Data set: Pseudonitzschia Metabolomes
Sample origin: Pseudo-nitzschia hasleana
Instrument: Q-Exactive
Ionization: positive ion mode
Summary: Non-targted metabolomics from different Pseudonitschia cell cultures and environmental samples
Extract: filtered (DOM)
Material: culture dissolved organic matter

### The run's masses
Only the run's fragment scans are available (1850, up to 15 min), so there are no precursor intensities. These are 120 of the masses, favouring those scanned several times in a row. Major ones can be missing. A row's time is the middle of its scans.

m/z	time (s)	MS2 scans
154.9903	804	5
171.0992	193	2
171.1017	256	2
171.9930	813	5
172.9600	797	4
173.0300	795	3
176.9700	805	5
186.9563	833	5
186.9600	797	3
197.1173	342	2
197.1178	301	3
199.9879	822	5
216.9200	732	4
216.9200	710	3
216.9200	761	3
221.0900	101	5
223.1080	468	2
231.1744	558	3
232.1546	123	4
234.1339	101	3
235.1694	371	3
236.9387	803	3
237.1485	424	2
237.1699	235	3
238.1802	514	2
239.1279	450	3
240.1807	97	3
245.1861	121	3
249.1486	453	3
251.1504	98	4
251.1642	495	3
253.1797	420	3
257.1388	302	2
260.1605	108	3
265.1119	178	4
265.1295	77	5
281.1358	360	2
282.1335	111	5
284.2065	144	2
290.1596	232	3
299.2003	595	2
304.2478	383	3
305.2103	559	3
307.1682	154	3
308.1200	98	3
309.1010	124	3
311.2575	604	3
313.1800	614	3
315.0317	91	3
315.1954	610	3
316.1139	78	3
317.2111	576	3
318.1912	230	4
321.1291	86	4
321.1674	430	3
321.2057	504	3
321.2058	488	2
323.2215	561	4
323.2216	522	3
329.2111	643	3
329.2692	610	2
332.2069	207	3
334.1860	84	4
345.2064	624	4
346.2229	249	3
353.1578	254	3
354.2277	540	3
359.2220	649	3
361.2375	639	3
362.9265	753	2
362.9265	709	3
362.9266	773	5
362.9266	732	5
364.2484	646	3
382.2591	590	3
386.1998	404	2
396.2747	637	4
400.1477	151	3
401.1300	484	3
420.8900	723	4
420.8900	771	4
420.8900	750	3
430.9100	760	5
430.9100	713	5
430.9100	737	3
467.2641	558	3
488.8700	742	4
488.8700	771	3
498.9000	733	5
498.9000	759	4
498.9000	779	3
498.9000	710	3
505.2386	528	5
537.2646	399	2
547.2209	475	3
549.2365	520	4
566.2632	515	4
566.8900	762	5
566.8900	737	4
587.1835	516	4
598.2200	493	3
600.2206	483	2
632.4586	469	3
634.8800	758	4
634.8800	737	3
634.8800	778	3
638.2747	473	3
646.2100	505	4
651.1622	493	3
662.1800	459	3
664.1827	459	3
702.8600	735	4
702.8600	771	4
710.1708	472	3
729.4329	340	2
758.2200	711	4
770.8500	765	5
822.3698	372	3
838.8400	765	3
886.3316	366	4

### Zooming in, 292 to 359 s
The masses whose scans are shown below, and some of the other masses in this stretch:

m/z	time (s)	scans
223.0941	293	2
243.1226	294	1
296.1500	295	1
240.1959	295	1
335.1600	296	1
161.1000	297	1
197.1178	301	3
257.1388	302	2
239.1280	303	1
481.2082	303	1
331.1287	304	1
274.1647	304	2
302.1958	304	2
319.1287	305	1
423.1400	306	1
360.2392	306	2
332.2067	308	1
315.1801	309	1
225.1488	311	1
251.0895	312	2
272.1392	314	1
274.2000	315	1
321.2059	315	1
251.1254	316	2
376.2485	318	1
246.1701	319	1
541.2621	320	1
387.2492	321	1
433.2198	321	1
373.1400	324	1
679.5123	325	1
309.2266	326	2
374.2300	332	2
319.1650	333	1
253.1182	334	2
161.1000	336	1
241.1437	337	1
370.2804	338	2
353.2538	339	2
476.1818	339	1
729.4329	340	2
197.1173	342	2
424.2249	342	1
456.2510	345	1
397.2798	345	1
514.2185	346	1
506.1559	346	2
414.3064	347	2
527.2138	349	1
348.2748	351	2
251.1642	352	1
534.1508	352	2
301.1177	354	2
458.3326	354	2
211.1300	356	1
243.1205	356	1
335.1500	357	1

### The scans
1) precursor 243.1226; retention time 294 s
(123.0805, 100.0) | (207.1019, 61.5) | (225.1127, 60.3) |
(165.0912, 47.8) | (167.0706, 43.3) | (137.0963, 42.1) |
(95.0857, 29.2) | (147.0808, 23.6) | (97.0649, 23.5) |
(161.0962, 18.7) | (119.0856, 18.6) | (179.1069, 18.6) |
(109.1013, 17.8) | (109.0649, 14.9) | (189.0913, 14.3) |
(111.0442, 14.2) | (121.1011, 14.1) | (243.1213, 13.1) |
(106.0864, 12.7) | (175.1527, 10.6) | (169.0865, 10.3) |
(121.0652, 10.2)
Likely formula C12H18O5 ([M+H]+, ion C12H19O5+).
Fragment ions:
  95.0857 C7H11+ (C5H8O5 lost)
  97.0649 C6H9O+ (C6H10O4 lost)
  109.0649 C7H9O+ (C5H10O4 lost)
  109.1013 C8H13+ (C4H6O5 lost)
  111.0442 C6H7O2+ (C6H12O3 lost)
  119.0856 C9H11+ (C3H8O5 lost)
  121.0652 C8H9O+ (C4H10O4 lost)
  121.1011 C9H13+ (C3H6O5 lost)
  123.0805 C8H11O+ (C4H8O4 lost)
  137.0963 C9H13O+ (C3H6O4 lost)
  147.0808 C10H11O+
  161.0962 C11H13O+
  165.0912 C10H13O2+ (C2H6O3 lost)
  167.0706 C9H11O3+ (C3H8O2 lost)
  169.0865 C9H13O3+ (C3H6O2 lost)
  179.1069 C11H15O2+ (CH2O2 + H2O lost)
  189.0913 C12H13O2+ (3 H2O lost)
  207.1019 C12H15O3+ (2 H2O lost)
  225.1127 C12H17O4+ (H2O lost)
  243.1213 precursor

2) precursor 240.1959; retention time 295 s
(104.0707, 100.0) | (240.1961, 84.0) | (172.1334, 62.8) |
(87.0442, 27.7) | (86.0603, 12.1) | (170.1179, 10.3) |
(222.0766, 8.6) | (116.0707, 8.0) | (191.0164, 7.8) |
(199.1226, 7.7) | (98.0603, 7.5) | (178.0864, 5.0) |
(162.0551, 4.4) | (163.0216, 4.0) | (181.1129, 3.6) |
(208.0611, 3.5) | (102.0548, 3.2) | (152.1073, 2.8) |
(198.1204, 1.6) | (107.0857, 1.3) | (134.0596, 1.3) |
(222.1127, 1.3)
Likely formula C14H25NO2 ([M+H]+, ion C14H26NO2+).
Fragment ions:
  86.0603 C4H8NO+ (C10H18O lost)
  87.0442 C4H7O2+ (C10H19N lost)
  98.0603 C5H8NO+ (C9H18O lost)
  104.0707 C4H10NO2+ (C10H16 lost)
  116.0707 C5H10NO2+ (C9H16 lost)
  170.1179 C9H16NO2+ (C5H10 lost)
  172.1334 C9H18NO2+ (C5H8 lost)
  240.1961 precursor
Candidates for C14H25NO2 [M+H]+, with the chance of each:
  0.11 CC(C)=CCN(CC=C(C)C)CCCC(=O)O (in silico)
  0.89 none of these

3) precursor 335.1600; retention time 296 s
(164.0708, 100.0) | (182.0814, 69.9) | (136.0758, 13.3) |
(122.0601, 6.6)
The ion is C17H23N2O5+.
Fragment ions:
  122.0601 C7H8NO+
  136.0758 C8H10NO+ (C9H13NO4 lost)
  164.0708 C9H10NO2+ (C8H13NO3 lost)
  182.0814 C9H12NO3+ (C8H11NO2 lost)
Candidates for C17H22N2O5 [M+H]+, with the chance of each:
  0.34 CC(=O)c1c(C)[nH]c(C(=O)N2CC3COCCC3(C(=O)O)C2)c1C
  0.66 none of these

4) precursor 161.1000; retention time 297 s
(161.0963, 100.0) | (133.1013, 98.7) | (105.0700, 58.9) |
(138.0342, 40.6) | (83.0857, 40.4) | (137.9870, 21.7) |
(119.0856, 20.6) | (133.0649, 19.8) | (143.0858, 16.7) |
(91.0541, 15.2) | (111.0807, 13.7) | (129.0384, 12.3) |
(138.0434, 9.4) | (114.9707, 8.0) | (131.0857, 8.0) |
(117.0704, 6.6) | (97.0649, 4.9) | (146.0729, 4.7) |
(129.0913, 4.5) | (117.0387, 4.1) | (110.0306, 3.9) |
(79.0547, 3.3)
Small ions: 83.0857 C6H11+.

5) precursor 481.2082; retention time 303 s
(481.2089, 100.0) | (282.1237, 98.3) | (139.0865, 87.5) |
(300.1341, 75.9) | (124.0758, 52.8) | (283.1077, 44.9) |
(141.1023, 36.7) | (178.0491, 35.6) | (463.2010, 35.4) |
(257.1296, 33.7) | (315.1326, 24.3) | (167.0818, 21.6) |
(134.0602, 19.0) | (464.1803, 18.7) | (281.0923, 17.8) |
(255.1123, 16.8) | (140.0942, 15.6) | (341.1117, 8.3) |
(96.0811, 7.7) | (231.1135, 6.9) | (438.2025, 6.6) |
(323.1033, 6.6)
Likely formula C25H28N4O6 ([M+H]+, ion C25H29N4O6+). Likely class: Tetrapyrroles and derivatives.
Fragment ions:
  96.0811 C6H10N+
  124.0758 C7H10NO+
  134.0602 C8H8NO+
  139.0865 C7H11N2O+
  141.1023 C7H13N2O+
  167.0818 C8H11N2O2+
  231.1135 C13H15N2O2+
  255.1123 C15H15N2O2+
  257.1296 C15H17N2O2+
  281.0923 C16H13N2O3+
  282.1237 C16H16N3O2+ (C9H13NO4 lost)
  283.1077 C16H15N2O3+ (C9H14N2O3 lost)
  300.1341 C16H18N3O3+ (C9H11NO3 lost)
  323.1033 C18H15N2O4+ (C7H14N2O2 lost)
  438.2025 C24H28N3O5+ (HNCO lost)
  464.1803 C25H26N3O6+ (NH3 lost)
  481.2089 precursor

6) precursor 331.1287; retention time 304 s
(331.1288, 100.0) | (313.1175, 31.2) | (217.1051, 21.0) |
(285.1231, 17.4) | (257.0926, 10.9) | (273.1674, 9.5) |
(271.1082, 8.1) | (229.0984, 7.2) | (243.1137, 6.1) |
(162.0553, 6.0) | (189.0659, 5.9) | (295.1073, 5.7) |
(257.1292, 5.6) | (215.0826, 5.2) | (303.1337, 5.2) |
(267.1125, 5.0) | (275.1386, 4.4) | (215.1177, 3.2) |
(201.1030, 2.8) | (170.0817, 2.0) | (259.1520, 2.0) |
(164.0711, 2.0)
The ion is C17H19N2O5+.
Fragment ions:
  162.0553 C9H8NO2+ (C8H11NO3 lost)
  164.0711 C9H10NO2+ (C8H9NO3 lost)
  170.0817 C8H12NO3+ (C9H7NO2 lost)
  189.0659 C10H9N2O2+ (C7H10O3 lost)
  201.1030 C12H13N2O+ (C5H6O4 lost)
  215.0826 C12H11N2O2+ (C5H8O3 lost)
  215.1177 C13H15N2O+ (C4H4O4 lost)
  243.1137 C14H15N2O2+ (C3H4O3 lost)
  257.0926 C14H13N2O3+ (C3H6O2 lost)
  257.1292 C15H17N2O2+ (C2H2O3 lost)
  267.1125 C16H15N2O2+ (CH2O2 + H2O lost)
  271.1082 C15H15N2O3+ (C2H4O2 lost)
  275.1386 C15H19N2O3+ (C2O2 lost)
  285.1231 C16H17N2O3+ (CH2O2 lost)
  295.1073 C17H15N2O3+ (2 H2O lost)
  303.1337 C16H19N2O4+ (CO lost)
  313.1175 C17H17N2O4+ (H2O lost)
  331.1288 precursor

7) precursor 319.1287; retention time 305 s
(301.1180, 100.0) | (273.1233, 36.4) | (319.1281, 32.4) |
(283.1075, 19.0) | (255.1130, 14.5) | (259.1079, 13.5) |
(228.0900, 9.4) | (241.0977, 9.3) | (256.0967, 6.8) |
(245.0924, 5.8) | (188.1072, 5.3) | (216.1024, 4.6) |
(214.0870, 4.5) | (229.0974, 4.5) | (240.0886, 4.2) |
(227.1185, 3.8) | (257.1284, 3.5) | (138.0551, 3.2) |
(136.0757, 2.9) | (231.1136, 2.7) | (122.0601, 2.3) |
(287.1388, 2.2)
Likely formula C16H18N2O5 ([M+H]+, ion C16H19N2O5+).
Fragment ions:
  188.1072 C12H14NO+ (C4H5NO4 lost)
  214.0870 C13H12NO2+ (C3H7NO3 lost)
  216.1024 C13H14NO2+ (C3H5NO3 lost)
  229.0974 C13H13N2O2+ (C3H6O3 lost)
  241.0977 C14H13N2O2+ (C2H6O3 lost)
  245.0924 C13H13N2O3+ (C3H6O2 lost)
  255.1130 C15H15N2O2+ (CH2O2 + H2O lost)
  256.0967 C15H14NO3+ (CH5NO2 lost)
  259.1079 C14H15N2O3+ (C2H4O2 lost)
  273.1233 C15H17N2O3+ (CH2O2 lost)
  283.1075 C16H15N2O3+ (2 H2O lost)
  301.1180 C16H17N2O4+ (H2O lost)
  319.1281 precursor

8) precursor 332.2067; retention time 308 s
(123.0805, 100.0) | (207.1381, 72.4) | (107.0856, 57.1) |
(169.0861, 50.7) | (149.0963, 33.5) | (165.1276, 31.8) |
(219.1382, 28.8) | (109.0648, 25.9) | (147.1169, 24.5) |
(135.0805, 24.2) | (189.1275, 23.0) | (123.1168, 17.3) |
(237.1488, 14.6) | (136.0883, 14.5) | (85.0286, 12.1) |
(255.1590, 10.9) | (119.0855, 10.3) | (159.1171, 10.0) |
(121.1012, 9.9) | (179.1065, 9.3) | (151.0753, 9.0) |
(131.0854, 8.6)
The ion is C16H30NO6+.
Fragment ions:
  85.0286 C4H5O2+
  107.0856 C8H11+
  109.0648 C7H9O+
  119.0855 C9H11+
  121.1012 C9H13+
  123.0805 C8H11O+
  123.1168 C9H15+
  131.0854 C10H11+
  135.0805 C9H11O+
  136.0883 C9H12O+•
  147.1169 C11H15+
  149.0963 C10H13O+
  151.0753 C9H11O2+
  159.1171 C12H15+
  165.1276 C11H17O+ (C5H13NO5 lost)
  169.0861 C9H13O3+ (C7H17NO3 lost)
  179.1065 C11H15O2+
  189.1275 C13H17O+
  207.1381 C13H19O2+
  219.1382 C14H19O2+
  237.1488 C14H21O3+
  255.1590 C14H23O4+ (C2H7NO2 lost)

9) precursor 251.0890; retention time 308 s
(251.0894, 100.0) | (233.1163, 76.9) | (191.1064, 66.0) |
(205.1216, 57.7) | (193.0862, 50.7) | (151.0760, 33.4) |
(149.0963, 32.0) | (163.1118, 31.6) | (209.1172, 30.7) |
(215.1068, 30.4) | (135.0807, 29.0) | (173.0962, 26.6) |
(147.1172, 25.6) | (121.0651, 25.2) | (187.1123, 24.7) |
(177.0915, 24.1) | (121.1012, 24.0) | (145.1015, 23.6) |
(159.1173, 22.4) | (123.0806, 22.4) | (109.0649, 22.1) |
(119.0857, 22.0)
Likely formula C11H16O5 ([M+Na]+, ion C11H16NaO5+).
Fragment ions:
  109.0649 C7H9O+ (C4H7NaO4 lost)
  119.0857 C9H11+ (C2H5NaO5 lost)
  121.0651 C8H9O+ (C3H7NaO4 lost)
  121.1012 C9H13+ (C2H3NaO5 lost)
  123.0806 C8H11O+ (C3H5NaO4 lost)
  135.0807 C9H11O+ (C2H5NaO4 lost)
  149.0963 C10H13O+ (CH3NaO4 lost)
  151.0760 C9H11O2+ (C2H5NaO3 lost)
  177.0915 C11H13O2+
  193.0862 C11H13O3+
  251.0894 precursor

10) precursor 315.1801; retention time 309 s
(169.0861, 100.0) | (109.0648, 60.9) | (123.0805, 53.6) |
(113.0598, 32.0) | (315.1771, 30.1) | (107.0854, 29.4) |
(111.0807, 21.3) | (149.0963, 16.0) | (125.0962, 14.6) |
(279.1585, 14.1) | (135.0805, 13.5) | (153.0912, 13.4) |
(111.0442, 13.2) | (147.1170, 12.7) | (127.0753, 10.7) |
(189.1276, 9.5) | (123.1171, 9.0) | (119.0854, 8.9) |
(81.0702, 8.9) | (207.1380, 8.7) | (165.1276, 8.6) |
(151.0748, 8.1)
The ion is C16H27O6+.
Fragment ions:
  81.0702 C6H9+
  107.0854 C8H11+
  109.0648 C7H9O+
  111.0442 C6H7O2+
  111.0807 C7H11O+
  113.0598 C6H9O2+
  119.0854 C9H11+ (C7H16O6 lost)
  123.0805 C8H11O+ (C8H16O5 lost)
  123.1171 C9H15+ (C7H12O6 lost)
  125.0962 C8H13O+ (C8H14O5 lost)
  127.0753 C7H11O2+ (C9H16O4 lost)
  135.0805 C9H11O+ (C7H16O5 lost)
  147.1170 C11H15+ (C5H12O6 lost)
  149.0963 C10H13O+ (C6H14O5 lost)
  151.0748 C9H11O2+ (C7H16O4 lost)
  153.0912 C9H13O2+ (C7H14O4 lost)
  165.1276 C11H17O+ (C5H10O5 lost)
  169.0861 C9H13O3+ (C7H14O3 lost)
  189.1276 C13H17O+
  207.1380 C13H19O2+ (C3H8O4 lost)
  279.1585 C16H23O4+ (2 H2O lost)
  315.1771 precursor

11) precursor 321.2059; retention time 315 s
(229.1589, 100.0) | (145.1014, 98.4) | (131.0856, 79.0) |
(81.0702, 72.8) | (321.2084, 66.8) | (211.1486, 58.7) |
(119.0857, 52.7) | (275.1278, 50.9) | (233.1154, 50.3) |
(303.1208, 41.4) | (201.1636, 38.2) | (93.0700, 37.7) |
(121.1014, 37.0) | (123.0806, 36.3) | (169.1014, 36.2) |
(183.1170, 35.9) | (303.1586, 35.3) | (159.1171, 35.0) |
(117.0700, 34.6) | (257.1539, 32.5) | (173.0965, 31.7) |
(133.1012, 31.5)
Likely formula C19H28O4 ([M+H]+, ion C19H29O4+).
Fragment ions:
  81.0702 C6H9+
  93.0700 C7H9+
  117.0700 C9H9+
  119.0857 C9H11+
  121.1014 C9H13+
  123.0806 C8H11O+ (C11H18O3 lost)
  131.0856 C10H11+ (C9H18O4 lost)
  133.1012 C10H13+ (C9H16O4 lost)
  145.1014 C11H13+ (C8H16O4 lost)
  159.1171 C12H15+ (C7H14O4 lost)
  169.1014 C13H13+
  173.0965 C12H13O+ (C7H16O3 lost)
  201.1636 C15H21+ (C4H8O4 lost)
  211.1486 C16H19+
  229.1589 C16H21O+ (C3H8O3 lost)
  257.1539 C17H21O2+
  321.2084 precursor

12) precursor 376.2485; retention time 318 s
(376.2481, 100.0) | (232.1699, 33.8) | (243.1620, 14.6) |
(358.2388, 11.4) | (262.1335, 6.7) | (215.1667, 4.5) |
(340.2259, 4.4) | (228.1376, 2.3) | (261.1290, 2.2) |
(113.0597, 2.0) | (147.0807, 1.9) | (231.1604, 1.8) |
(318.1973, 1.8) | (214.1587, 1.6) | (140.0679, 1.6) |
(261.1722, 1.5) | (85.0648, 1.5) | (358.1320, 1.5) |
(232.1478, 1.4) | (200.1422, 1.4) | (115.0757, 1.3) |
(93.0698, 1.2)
The ion is C22H34NO4+.
Fragment ions:
  85.0648 C5H9O+
  113.0597 C6H9O2+
  147.0807 C10H11O+
  214.1587 C15H20N+ (C7H14O4 lost)
  215.1667 C15H21N+•
  228.1376 C15H18NO+ (C7H16O3 lost)
  232.1699 C15H22NO+ (C7H12O3 lost)
  243.1620 C16H21NO+•
  358.2388 C22H32NO3+ (H2O lost)
  376.2481 precursor

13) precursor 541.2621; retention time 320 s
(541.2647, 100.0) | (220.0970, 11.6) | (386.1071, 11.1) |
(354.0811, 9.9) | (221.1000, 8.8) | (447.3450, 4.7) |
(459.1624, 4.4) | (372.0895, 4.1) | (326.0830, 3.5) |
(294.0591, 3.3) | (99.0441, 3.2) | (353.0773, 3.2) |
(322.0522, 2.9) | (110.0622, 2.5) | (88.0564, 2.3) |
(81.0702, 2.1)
Small ions: 99.0441 C5H7O2+, 81.0702 C6H9+.

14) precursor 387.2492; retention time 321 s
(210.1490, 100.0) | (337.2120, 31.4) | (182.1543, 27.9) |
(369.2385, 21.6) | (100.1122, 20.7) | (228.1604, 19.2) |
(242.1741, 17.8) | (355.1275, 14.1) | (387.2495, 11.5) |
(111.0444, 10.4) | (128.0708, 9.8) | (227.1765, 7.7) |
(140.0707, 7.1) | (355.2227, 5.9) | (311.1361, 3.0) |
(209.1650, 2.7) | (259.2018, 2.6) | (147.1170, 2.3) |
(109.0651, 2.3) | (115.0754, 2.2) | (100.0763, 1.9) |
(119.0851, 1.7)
Likely formula C19H34N2O6 ([M+H]+, ion C19H35N2O6+).
Fragment ions:
  100.1122 C6H14N+
  111.0444 C6H7O2+
  128.0708 C6H10NO2+
  140.0707 C7H10NO2+
  182.1543 C11H20NO+
  210.1490 C12H20NO2+ (C7H15NO4 lost)
  227.1765 C12H23N2O2+ (C7H12O4 lost)
  228.1604 C12H22NO3+ (C7H13NO3 lost)
  337.2120 C18H29N2O4+
  355.2227 C18H31N2O5+ (CH4O lost)
  369.2385 C19H33N2O5+ (H2O lost)
  387.2495 precursor

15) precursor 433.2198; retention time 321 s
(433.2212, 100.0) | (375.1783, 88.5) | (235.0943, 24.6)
The ion is C22H34NaO7+.
Fragment ions:
  235.0943 C11H16NaO4+ (C11H18O3 lost)
  375.1783 C19H28NaO6+ (C3H6O lost)
  433.2212 precursor

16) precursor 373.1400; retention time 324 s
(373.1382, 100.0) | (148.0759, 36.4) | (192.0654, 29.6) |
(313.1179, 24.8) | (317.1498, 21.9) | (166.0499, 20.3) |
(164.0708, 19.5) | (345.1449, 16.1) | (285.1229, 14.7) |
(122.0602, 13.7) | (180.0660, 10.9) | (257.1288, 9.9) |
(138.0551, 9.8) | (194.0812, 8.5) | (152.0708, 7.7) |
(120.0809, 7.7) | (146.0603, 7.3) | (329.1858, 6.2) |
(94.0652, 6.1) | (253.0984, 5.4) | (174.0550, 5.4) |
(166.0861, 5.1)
Tentative composition C19H21N2O6+.
Fragment ions:
  94.0652 C6H8N+
  120.0809 C8H10N+
  122.0602 C7H8NO+
  138.0551 C7H8NO2+
  146.0603 C9H8NO+
  148.0759 C9H10NO+
  152.0708 C8H10NO2+
  164.0708 C9H10NO2+
  166.0499 C8H8NO3+
  166.0861 C9H12NO2+
  174.0550 C10H8NO2+ (C9H13NO4 lost)
  180.0660 C9H10NO3+ (C10H11NO3 lost)
  192.0654 C10H10NO3+ (C9H11NO3 lost)
  194.0812 C10H12NO3+ (C9H9NO3 lost)
  257.1288 C15H17N2O2+ (C4H4O4 lost)
  285.1229 C16H17N2O3+ (C3H4O3 lost)
  313.1179 C17H17N2O4+ (C2H4O2 lost)
  317.1498 C17H21N2O4+ (C2O2 lost)
  345.1449 C18H21N2O5+ (CO lost)
  373.1382 precursor

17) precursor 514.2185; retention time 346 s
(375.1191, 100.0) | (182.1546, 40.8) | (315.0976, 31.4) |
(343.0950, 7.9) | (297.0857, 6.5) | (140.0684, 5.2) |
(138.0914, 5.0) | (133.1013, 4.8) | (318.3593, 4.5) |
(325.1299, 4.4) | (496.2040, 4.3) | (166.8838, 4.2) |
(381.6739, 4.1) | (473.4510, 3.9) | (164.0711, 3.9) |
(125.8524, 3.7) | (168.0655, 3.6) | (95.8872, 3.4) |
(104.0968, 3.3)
Candidate ion formulas, none certain: C22H38NNaO9P+, score 0.27. Small ions: 138.0914 C8H12NO+.

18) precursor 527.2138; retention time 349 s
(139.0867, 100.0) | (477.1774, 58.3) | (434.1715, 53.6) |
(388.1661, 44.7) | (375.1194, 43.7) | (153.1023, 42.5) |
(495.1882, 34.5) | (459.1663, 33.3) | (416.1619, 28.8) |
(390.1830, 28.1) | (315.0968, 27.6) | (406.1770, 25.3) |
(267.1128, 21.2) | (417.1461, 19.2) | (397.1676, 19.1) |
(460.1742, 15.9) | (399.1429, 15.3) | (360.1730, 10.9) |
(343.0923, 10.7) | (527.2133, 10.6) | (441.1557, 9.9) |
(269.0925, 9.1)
Candidate ion formulas, none certain: C26H31N4O8+, score 0.33. Precursor loses CH4O to 495.1882. Small ions: 153.1023 C8H13N2O+, 139.0867 C7H11N2O+.

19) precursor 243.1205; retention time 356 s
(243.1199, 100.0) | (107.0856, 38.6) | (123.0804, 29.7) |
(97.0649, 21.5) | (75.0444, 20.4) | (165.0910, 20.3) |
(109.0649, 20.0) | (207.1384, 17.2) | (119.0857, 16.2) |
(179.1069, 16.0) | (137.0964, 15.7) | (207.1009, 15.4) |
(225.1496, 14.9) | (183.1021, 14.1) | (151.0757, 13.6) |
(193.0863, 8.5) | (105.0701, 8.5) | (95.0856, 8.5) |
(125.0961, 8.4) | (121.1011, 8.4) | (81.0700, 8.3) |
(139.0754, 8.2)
Candidate ion formulas, none certain: C10H20NaO5+, score 0.30. Small ions: 119.0857 C9H11+, 107.0856 C8H11+, 105.0701 C8H9+, 81.0700 C6H9+, 75.0444 C3H7O2+.

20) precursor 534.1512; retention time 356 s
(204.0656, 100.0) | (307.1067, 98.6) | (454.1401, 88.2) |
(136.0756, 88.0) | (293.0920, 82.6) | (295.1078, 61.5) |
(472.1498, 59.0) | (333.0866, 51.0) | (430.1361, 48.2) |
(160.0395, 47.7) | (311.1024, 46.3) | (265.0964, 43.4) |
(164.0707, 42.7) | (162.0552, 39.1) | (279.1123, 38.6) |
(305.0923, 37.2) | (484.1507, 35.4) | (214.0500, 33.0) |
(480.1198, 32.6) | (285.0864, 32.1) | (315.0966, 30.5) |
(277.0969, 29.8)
Likely formula C27H23N3O9 ([M+H]+, ion C27H24N3O9+).
Fragment ions:
  136.0756 C8H10NO+
  160.0395 C9H6NO2+
  162.0552 C9H8NO2+
  164.0707 C9H10NO2+
  204.0656 C11H10NO3+
  214.0500 C12H8NO3+
  265.0964 C16H13N2O2+
  277.0969 C17H13N2O2+
  279.1123 C17H15N2O2+
  285.0864 C15H13N2O4+
  293.0920 C17H13N2O3+
  295.1078 C17H15N2O3+
  305.0923 C18H13N2O3+
  311.1024 C17H15N2O4+
  315.0966 C16H15N2O5+
  333.0866 C19H13N2O4+
  454.1401 C26H20N3O5+ (CH4O4 lost)
  472.1498 C26H22N3O6+ (CH2O3 lost)
  480.1198 C27H18N3O6+ (3 H2O lost)

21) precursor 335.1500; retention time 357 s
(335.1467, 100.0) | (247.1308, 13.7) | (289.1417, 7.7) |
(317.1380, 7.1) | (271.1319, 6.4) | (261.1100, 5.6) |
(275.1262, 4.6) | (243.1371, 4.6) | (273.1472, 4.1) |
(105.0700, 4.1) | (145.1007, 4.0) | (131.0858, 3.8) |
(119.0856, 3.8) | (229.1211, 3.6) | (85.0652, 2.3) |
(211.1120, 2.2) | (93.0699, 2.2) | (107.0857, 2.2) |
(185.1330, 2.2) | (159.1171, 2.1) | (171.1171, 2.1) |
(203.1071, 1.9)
Precursor loses C5H8O4 to 203.1071, C6H8O6 to 159.1171. Small ions: 171.1171 C13H15+, 159.1171 C12H15+, 145.1007 C11H13+, 131.0858 C10H11+, 119.0856 C9H11+, 107.0857 C8H11+, 105.0700 C8H9+, 93.0699 C7H9+, 85.0652 C5H9O+.

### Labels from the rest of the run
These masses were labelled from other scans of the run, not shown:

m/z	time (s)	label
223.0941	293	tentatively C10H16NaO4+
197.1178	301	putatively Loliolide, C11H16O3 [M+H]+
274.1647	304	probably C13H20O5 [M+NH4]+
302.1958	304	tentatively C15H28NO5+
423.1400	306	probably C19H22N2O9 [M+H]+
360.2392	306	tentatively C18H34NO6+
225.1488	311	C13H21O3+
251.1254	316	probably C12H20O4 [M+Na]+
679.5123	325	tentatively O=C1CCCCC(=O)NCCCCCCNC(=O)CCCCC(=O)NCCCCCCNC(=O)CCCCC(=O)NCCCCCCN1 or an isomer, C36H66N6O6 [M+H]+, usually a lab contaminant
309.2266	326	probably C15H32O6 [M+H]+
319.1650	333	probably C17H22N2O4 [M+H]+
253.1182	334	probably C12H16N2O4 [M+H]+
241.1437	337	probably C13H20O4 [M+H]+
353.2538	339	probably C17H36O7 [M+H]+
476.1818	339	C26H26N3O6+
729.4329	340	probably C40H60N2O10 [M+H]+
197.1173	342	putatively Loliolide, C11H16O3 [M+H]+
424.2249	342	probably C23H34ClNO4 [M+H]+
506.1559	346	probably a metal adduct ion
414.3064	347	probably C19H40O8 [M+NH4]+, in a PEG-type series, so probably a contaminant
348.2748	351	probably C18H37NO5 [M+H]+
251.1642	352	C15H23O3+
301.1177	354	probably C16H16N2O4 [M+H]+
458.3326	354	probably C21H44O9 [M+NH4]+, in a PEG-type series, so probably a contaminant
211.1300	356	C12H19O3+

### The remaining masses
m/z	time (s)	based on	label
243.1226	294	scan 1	probably C12H18O5 [M+H]+
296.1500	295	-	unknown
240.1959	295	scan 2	probably C14H25NO2 [M+H]+
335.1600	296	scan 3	C17H23N2O5+
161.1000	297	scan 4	unknown
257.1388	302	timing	probably [M+H]+ of the molecule that gives 274.1647 (C13H20O5)
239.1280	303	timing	probably [M+H-H2O]+ of the molecule that gives 274.1647 (C13H20O5)
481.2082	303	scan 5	probably C25H28N4O6 [M+H]+
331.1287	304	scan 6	C17H19N2O5+
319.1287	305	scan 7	probably C16H18N2O5 [M+H]+
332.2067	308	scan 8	C16H30NO6+
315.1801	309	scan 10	C16H27O6+
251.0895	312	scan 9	probably C11H16O5 [M+Na]+
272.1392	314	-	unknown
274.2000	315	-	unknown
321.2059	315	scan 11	probably C19H28O4 [M+H]+
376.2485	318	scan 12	C22H34NO4+
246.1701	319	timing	probably [M+NH4]+ of the molecule that gives 251.1254 (C12H20O4)
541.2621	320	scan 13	unknown
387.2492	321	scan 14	probably C19H34N2O6 [M+H]+
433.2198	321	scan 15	C22H34NaO7+
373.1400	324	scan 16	tentatively C19H21N2O6+
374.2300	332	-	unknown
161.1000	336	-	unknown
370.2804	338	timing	probably [M+NH4]+ of the molecule that gives 353.2538 (C17H36O7)
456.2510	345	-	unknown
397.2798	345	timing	probably [M+H]+ of the molecule that gives 414.3064 (C19H40O8), in a PEG-type series, so probably a contaminant
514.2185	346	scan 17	unknown
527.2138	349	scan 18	unknown
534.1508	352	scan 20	probably C27H23N3O9 [M+H]+
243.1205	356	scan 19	unknown
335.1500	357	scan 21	unknown

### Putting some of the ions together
- At 304 s, 3 masses probably come from one molecule, C13H20O5: 274.1647 [M+NH4]+, 257.1388 [M+H]+ and 239.1280 [M+H-H2O]+.
- At 316 s, 2 masses probably come from one molecule, C12H20O4: 251.1254 [M+Na]+ and 246.1701 [M+NH4]+.
- At 339 s, 2 masses probably come from one molecule, C17H36O7: 353.2538 [M+H]+ and 370.2804 [M+NH4]+.
- At 347 s, 2 masses probably come from one molecule, C19H40O8, in a PEG-type series, so probably a contaminant: 414.3064 [M+NH4]+ and 397.2798 [M+H]+.